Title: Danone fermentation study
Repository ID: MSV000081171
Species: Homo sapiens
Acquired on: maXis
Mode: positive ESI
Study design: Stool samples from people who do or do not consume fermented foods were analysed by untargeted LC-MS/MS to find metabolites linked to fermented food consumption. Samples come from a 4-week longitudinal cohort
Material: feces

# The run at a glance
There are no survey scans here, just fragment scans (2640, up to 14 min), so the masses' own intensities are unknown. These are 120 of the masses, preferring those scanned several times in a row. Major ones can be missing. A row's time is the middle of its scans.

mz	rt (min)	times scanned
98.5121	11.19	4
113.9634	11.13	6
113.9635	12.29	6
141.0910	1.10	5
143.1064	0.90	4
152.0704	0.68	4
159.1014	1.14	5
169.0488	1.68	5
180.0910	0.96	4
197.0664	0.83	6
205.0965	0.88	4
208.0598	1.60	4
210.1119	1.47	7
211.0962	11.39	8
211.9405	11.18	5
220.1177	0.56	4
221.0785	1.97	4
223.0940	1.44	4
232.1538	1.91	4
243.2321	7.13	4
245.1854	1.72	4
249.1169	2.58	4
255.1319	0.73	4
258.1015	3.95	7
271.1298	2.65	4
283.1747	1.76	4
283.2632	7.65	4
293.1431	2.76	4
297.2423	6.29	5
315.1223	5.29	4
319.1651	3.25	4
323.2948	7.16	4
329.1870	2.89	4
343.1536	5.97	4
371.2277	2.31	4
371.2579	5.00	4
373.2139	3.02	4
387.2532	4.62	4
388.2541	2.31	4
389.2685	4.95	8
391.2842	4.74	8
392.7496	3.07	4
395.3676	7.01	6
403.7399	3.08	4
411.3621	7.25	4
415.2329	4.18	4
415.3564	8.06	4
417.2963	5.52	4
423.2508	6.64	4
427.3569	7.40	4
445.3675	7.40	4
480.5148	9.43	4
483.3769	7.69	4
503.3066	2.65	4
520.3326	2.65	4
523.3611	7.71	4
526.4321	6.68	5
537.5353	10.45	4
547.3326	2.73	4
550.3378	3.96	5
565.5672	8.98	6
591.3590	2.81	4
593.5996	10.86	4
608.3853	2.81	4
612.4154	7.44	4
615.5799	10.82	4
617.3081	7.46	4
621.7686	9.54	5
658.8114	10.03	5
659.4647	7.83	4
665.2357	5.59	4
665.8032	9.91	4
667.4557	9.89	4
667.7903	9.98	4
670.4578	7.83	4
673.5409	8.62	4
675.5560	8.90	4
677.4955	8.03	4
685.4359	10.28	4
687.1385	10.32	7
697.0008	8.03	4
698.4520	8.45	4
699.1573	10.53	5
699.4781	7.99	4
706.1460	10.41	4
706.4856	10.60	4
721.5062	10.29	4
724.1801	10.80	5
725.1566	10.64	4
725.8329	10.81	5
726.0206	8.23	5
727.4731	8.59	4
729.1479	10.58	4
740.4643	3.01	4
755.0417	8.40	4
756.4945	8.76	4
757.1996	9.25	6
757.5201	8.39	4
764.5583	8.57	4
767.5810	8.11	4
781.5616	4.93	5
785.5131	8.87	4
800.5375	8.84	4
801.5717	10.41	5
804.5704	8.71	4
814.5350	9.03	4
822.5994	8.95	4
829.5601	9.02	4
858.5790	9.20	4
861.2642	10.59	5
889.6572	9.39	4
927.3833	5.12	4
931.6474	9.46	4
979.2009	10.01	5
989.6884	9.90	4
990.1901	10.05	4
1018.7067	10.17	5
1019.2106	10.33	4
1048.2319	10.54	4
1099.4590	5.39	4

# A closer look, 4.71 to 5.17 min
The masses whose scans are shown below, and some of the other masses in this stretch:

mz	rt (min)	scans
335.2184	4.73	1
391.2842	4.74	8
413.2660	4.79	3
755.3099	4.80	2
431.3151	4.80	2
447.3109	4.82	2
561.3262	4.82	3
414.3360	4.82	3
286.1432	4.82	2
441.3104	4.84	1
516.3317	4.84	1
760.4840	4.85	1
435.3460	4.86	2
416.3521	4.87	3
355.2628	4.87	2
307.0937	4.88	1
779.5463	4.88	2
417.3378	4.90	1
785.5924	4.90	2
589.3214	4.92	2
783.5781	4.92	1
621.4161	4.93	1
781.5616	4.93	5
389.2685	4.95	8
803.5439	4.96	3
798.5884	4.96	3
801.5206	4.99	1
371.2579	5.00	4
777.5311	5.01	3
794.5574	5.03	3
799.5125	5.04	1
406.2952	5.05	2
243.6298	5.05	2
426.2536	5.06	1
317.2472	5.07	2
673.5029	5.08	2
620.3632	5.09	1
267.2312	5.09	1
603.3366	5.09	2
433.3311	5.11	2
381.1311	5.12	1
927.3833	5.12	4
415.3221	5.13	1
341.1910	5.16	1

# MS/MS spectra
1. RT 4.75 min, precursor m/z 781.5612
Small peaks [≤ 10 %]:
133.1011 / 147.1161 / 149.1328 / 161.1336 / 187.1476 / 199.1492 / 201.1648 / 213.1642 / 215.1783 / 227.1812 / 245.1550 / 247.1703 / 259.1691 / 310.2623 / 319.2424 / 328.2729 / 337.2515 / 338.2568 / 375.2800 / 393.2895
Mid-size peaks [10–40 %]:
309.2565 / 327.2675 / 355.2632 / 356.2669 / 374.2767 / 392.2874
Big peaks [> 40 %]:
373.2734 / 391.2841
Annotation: The ion is C48H77O8+. Likely class: Steroids and steroid derivatives.
Peaks:
  215.1783: C16H23+
  309.2565: C23H33+
  327.2675: C23H35O+
  337.2515: C24H33O+
  355.2632: C24H35O2+
  373.2734: C24H37O3+
  391.2841: C24H39O4+

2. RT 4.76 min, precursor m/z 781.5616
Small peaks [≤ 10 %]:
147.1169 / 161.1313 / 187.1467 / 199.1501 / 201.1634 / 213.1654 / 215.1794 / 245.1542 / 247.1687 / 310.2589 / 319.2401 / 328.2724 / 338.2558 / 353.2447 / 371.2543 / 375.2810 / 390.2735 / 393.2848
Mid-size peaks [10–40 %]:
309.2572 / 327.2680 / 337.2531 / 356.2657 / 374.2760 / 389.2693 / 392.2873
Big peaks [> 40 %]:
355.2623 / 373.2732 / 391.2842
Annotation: The ion is C48H77O8+. Likely class: Steroids and steroid derivatives.
Peaks:
  147.1169: C11H15+
  215.1794: C16H23+
  309.2572: C23H33+
  327.2680: C23H35O+
  337.2531: C24H33O+
  355.2623: C24H35O2+
  373.2732: C24H37O3+
  389.2693: C24H37O4+
  391.2842: C24H39O4+

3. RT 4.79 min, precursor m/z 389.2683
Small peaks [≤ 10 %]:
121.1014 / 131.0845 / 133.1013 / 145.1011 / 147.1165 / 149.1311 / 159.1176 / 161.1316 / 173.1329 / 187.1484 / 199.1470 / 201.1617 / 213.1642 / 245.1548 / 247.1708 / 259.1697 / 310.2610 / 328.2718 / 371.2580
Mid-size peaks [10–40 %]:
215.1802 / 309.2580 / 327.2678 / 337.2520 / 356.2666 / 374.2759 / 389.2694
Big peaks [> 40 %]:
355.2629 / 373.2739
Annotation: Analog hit: 6a,12a-Dihydroxylithocholic acid | CC(CCC(=O)O)C1CCC2C3CC(O)C4CC(O)CCC4(C)C3CC(O)C12C | [M+H-H2O]+ | delta -2.0157 | -H2. Ion formula C24H37O4+. The scaffold is a hypothesis.
Peaks:
  121.1014: C9H13+
  131.0845: C10H11+
  133.1013: C10H13+
  145.1011: C11H13+
  147.1165: C11H15+
  161.1316: C12H17+
  173.1329: C13H17+
  187.1484: C14H19+
  199.1470: C15H19+
  213.1642: C16H21+
  259.1697: C17H23O2+
  309.2580: C23H33+ loss of CH4O4
  327.2678: C23H35O+ loss of CH2O3
  371.2580: C24H35O3+ loss of H2O
  389.2694: C24H37O4+ precursor

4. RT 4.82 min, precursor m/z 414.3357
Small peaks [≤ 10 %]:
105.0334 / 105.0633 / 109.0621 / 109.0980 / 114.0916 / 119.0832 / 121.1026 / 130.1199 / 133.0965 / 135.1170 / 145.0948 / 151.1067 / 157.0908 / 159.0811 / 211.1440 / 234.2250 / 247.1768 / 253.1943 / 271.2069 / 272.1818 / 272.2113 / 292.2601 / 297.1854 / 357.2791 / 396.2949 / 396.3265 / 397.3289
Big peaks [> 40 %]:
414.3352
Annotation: Ion C27H44NO2+, likely [M+H]+ of C27H43NO2; structure open.

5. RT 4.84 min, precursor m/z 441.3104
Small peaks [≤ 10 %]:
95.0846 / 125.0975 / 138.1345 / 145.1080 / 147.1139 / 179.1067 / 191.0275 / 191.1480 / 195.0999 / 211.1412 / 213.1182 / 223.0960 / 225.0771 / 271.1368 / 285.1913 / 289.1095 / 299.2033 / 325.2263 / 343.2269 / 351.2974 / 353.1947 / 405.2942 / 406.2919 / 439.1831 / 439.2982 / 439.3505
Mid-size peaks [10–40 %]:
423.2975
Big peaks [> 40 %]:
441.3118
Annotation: Ion formula probably C27H41N2O3+.

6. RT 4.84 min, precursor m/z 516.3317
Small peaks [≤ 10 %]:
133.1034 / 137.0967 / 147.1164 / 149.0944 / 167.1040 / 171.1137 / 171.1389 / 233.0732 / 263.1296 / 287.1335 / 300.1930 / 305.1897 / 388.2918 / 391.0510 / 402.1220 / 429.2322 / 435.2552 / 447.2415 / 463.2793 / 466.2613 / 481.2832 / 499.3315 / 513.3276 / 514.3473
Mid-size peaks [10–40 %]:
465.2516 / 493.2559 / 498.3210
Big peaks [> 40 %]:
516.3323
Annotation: Ion formula probably C30H46NO6+.

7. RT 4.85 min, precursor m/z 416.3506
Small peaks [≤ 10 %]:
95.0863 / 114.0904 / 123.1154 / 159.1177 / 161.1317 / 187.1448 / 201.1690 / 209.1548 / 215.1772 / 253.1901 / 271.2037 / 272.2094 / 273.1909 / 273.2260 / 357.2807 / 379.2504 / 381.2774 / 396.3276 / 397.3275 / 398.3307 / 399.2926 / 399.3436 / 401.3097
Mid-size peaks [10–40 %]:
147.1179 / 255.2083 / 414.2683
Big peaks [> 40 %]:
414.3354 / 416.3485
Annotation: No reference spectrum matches. Tentative formulas, best first: C27H46NO2+ 0.10. Fragments with one fitting formula: 161.1317 C12H17+.

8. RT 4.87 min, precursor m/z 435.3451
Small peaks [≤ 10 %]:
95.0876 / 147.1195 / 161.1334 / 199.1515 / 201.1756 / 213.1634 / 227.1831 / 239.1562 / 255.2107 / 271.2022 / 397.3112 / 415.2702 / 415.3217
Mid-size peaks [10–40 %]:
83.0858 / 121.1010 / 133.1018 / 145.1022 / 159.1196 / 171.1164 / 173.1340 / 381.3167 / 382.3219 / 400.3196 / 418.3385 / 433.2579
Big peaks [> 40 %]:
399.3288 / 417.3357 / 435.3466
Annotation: Ion formula probably C27H47O4+.

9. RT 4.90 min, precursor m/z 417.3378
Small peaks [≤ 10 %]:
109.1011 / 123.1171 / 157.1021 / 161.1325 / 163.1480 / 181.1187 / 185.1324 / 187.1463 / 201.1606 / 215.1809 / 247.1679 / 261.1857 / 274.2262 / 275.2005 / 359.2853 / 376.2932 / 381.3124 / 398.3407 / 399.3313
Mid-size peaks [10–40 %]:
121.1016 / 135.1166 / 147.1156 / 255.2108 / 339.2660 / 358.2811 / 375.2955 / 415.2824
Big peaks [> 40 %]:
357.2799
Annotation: Ion formula probably C27H45O3+. This scan alone may not settle the call.
Peaks:
  109.1011: C8H13+
  121.1016: C9H13+
  123.1171: C9H15+
  135.1166: C10H15+
  161.1325: C12H17+
  163.1480: C12H19+
  185.1324: C14H17+
  247.1679: C16H23O2+
  255.2108: C19H27+
  261.1857: C17H25O2+
  275.2005: C18H27O2+
  357.2799: C24H37O2+ loss of C3H8O
Chance of each structure for C27H44O3 [M+H]+:
  Secalciferol, C=C1CCC(O)CC1=CC=C1CCCC2(C)C1CCC2C(C)CCC(O)C(C)(C)O: 28%
  Calcitriol, C=C1C(=CC=C2CCCC3(C)C2CCC3C(C)CCCC(C)(C)O)CC(O)CC1O: 22%
  Tacalcitol, C=C1C(=CC=C2CCCC3(C)C2CCC3C(C)CCC(O)C(C)C)CC(O)CC1O: 8%
  other: 42%

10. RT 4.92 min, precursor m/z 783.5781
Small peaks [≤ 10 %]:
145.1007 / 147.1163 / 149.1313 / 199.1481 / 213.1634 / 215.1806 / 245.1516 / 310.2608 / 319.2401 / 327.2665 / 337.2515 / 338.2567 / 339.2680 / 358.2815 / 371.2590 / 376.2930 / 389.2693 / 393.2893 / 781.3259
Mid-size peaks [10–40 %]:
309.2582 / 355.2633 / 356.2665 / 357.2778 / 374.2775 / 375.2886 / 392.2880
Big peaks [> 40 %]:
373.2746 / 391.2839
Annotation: Ion C48H79O8+, likely [M+H]+ of C48H78O8; structure open. This scan alone may not settle the call.
Peaks:
  145.1007: C11H13+
  309.2582: C23H33+
  337.2515: C24H33O+
  355.2633: C24H35O2+
  357.2778: C24H37O2+
  373.2746: C24H37O3+
  375.2886: C24H39O3+
  389.2693: C24H37O4+
  391.2839: C24H39O4+
Chance of each structure for C48H78O8 [M+H]+:
  CC(CCC(=O)O)C1CCC2C3C(O)CC4CC(OC(=O)CCC(C)C5CCC6C7C(O)CC8CC(O)CCC8(C)C7CC(O)C56C)CCC4(C)C3CCC12C: 27%
  CC(CCC(=O)OC1CCC2(C)C(C1)CC(O)C1C2CC(O)C2(C)C(C(C)CCC(=O)O)CCC12)C1CCC2C3CCC4CC(O)CCC4(C)C3CC(O)C12C: 7%
  CC(CCC(=O)OC1CCC2(C)C(C1)CC(O)C1C2CC(O)C2(C)C(C(C)CCC(=O)O)CCC12)C1CCC2C3C(O)CC4CC(O)CCC4(C)C3CCC12C: 5%
  other: 61%

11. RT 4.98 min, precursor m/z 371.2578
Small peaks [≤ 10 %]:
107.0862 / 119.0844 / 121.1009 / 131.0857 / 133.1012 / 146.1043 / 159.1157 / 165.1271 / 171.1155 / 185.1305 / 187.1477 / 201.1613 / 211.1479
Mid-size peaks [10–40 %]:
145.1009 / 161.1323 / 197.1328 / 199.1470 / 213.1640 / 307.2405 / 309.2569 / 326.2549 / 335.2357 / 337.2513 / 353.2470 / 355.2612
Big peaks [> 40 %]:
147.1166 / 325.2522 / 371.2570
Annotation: The ion is C24H35O3+. Likely class: Steroids and steroid derivatives. Possibly formed in the source.
Peaks:
  107.0862: C8H11+
  119.0844: C9H11+
  121.1009: C9H13+
  131.0857: C10H11+
  133.1012: C10H13+
  145.1009: C11H13+
  147.1166: C11H15+
  159.1157: C12H15+
  161.1323: C12H17+
  165.1271: C11H17O+
  187.1477: C14H19+
  197.1328: C15H17+
  199.1470: C15H19+
  211.1479: C16H19+
  213.1640: C16H21+
  307.2405: C23H31+ loss of CH2O2 + H2O
  309.2569: C23H33+ loss of CH2O3
  325.2522: C23H33O+ loss of CH2O2
  335.2357: C24H31O+ loss of 2 H2O
  353.2470: C24H33O2+ loss of H2O
  371.2570: C24H35O3+ precursor

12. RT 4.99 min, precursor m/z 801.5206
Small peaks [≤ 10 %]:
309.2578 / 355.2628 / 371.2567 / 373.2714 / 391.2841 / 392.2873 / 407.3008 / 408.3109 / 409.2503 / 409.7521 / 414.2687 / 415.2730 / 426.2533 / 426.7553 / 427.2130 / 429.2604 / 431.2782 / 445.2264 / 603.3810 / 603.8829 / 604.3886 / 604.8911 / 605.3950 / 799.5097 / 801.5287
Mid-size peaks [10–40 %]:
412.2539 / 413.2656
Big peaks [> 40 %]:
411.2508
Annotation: Ion formula probably C48H72NaO8+. What was isolated is the M+2 isotope of that ion.

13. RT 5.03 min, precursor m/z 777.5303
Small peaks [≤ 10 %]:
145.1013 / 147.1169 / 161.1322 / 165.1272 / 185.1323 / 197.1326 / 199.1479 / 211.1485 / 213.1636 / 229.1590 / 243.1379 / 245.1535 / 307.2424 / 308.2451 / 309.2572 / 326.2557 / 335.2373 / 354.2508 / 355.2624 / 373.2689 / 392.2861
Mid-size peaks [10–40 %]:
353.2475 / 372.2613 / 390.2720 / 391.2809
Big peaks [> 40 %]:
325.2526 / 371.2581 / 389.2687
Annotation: The ion is C48H73O8+. Likely class: Steroids and steroid derivatives.
Peaks:
  147.1169: C11H15+
  199.1479: C15H19+
  307.2424: C23H31+
  325.2526: C23H33O+
  335.2373: C24H31O+
  353.2475: C24H33O2+
  355.2624: C24H35O2+
  371.2581: C24H35O3+
  389.2687: C24H37O4+

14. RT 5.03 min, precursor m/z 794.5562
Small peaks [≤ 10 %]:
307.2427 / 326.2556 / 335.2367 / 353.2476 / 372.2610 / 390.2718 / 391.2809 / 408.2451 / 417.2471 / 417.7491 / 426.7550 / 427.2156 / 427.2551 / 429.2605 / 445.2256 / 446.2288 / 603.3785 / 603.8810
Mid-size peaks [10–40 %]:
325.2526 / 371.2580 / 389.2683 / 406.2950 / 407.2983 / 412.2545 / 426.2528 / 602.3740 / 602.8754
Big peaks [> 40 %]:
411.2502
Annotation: Ion formula probably C48H76NO8+. This ion alone may not settle the call.

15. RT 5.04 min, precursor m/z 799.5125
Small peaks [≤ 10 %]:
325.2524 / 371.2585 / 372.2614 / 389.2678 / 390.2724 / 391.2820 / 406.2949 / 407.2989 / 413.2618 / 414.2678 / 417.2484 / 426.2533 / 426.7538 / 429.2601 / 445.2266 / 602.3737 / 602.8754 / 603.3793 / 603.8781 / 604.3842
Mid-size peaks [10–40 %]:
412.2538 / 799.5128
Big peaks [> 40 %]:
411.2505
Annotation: The ion is C48H72NaO8+. Likely class: Steroids and steroid derivatives.
Peaks:
  411.2505: C24H36NaO4+
  799.5128: C48H72NaO8+ precursor

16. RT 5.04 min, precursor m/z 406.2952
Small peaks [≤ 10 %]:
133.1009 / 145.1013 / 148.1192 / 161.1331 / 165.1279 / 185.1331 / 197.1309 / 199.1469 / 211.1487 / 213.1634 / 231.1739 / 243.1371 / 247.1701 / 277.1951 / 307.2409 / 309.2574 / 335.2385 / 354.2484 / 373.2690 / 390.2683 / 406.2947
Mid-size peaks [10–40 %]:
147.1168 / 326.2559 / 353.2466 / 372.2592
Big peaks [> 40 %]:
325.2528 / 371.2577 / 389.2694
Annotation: The ion is C24H40NO4+. Likely class: Steroids and steroid derivatives.
Peaks:
  133.1009: C10H13+
  145.1013: C11H13+
  147.1168: C11H15+
  161.1331: C12H17+
  165.1279: C11H17O+
  185.1331: C14H17+
  199.1469: C15H19+
  211.1487: C16H19+
  213.1634: C16H21+
  307.2409: C23H31+
  325.2528: C23H33O+
  353.2466: C24H33O2+ loss of 2 H2O + NH3
  371.2577: C24H35O3+ loss of H2O + NH3
  389.2694: C24H37O4+ loss of NH3
  406.2947: C24H40NO4+ precursor

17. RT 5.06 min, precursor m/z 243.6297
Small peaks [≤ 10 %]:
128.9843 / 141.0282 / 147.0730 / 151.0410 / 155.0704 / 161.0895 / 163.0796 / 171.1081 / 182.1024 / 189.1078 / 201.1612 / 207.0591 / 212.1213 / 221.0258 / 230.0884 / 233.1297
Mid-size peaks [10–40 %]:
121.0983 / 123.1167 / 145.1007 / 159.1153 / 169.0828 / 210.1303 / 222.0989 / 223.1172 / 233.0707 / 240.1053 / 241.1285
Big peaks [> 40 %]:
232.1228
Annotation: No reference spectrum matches. No formula scored well.

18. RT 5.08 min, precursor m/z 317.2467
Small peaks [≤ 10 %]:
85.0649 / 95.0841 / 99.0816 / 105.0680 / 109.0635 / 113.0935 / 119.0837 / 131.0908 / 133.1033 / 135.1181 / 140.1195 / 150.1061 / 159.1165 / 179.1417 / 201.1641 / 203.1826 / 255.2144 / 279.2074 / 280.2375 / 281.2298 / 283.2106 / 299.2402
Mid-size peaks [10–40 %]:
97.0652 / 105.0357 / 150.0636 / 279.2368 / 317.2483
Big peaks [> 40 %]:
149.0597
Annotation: The ion is C21H33O2+.
Peaks:
  97.0652: C6H9O+
  149.0597: C9H9O2+
  317.2483: C21H33O2+ precursor
Chance of each structure for C21H32O2 [M+H]+:
  20-hydroxypregn-4-en-3-one, CC(O)C1CCC2C3CCC4=CC(=O)CCC4(C)C3CCC12C: 7%
  methyl 4-[(E)-tridec-1-enyl]benzoate, CCCCCCCCCCCC=Cc1ccc(C(=O)OC)cc1: 3%
  other: 90%

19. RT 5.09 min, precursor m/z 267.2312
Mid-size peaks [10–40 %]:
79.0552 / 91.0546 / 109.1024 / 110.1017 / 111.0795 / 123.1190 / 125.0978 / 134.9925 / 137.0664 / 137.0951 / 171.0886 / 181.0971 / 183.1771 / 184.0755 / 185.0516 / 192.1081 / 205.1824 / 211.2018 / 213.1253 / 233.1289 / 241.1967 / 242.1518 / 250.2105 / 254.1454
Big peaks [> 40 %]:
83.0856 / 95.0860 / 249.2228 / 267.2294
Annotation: The ion is C17H31O2+.

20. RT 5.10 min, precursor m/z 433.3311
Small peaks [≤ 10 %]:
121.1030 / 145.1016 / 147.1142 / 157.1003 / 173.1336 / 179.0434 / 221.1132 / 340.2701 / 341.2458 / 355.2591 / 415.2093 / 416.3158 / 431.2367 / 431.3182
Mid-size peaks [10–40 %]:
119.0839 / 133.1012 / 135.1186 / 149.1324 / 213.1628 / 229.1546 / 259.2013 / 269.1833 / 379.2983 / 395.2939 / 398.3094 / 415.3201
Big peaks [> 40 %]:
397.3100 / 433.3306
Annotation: The ion is C27H45O4+.

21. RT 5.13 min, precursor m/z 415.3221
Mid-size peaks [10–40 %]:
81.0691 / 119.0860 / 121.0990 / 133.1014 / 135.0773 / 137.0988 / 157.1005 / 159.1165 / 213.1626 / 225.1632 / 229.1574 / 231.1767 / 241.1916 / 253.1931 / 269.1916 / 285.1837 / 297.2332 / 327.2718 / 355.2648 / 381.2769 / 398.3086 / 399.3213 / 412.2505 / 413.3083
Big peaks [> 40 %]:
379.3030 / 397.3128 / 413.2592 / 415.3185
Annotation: The ion is C27H43O3+. This scan alone may not settle the call.

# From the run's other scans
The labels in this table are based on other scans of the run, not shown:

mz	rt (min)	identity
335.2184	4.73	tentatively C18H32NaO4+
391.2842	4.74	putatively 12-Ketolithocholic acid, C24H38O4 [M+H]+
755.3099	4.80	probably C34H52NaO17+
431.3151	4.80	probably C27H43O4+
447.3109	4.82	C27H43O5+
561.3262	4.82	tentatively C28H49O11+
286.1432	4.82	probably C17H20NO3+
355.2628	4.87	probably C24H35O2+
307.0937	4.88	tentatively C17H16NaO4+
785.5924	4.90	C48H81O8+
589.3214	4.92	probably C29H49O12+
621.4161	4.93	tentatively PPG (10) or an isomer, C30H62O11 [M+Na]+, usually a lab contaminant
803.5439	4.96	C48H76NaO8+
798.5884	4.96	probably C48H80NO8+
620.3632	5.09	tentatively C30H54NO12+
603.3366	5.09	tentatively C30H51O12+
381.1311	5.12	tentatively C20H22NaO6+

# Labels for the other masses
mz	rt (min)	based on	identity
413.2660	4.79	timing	probably [M+Na]+ of the molecule that gives 391.2842 (putatively 12-Ketolithocholic acid)
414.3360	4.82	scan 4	probably C27H43NO2 [M+H]+
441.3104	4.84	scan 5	tentatively C27H41N2O3+
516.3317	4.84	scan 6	tentatively C30H46NO6+
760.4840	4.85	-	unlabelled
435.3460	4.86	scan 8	tentatively C27H47O4+
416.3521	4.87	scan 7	unlabelled
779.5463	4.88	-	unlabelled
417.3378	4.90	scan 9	tentatively C27H45O3+
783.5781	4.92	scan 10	probably C48H78O8 [M+H]+
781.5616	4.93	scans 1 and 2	C48H77O8+
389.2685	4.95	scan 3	C24H37O4+
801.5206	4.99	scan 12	perhaps an isotope peak of C48H72NaO8+
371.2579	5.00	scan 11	C24H35O3+
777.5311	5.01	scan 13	C48H73O8+
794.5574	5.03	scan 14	tentatively C48H76NO8+
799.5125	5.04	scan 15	C48H72NaO8+
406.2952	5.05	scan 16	C24H40NO4+
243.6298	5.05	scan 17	unlabelled
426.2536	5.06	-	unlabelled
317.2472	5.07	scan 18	C21H33O2+
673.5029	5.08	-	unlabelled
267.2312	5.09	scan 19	probably C17H31O2+
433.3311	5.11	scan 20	probably C27H45O4+
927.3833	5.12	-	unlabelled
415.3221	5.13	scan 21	probably C27H43O3+
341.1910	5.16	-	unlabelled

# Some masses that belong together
- At 4.74 min, 2 masses probably come from one molecule, putatively 12-Ketolithocholic acid (C24H38O4): 391.2842 [M+H]+ and 413.2660 [M+Na]+.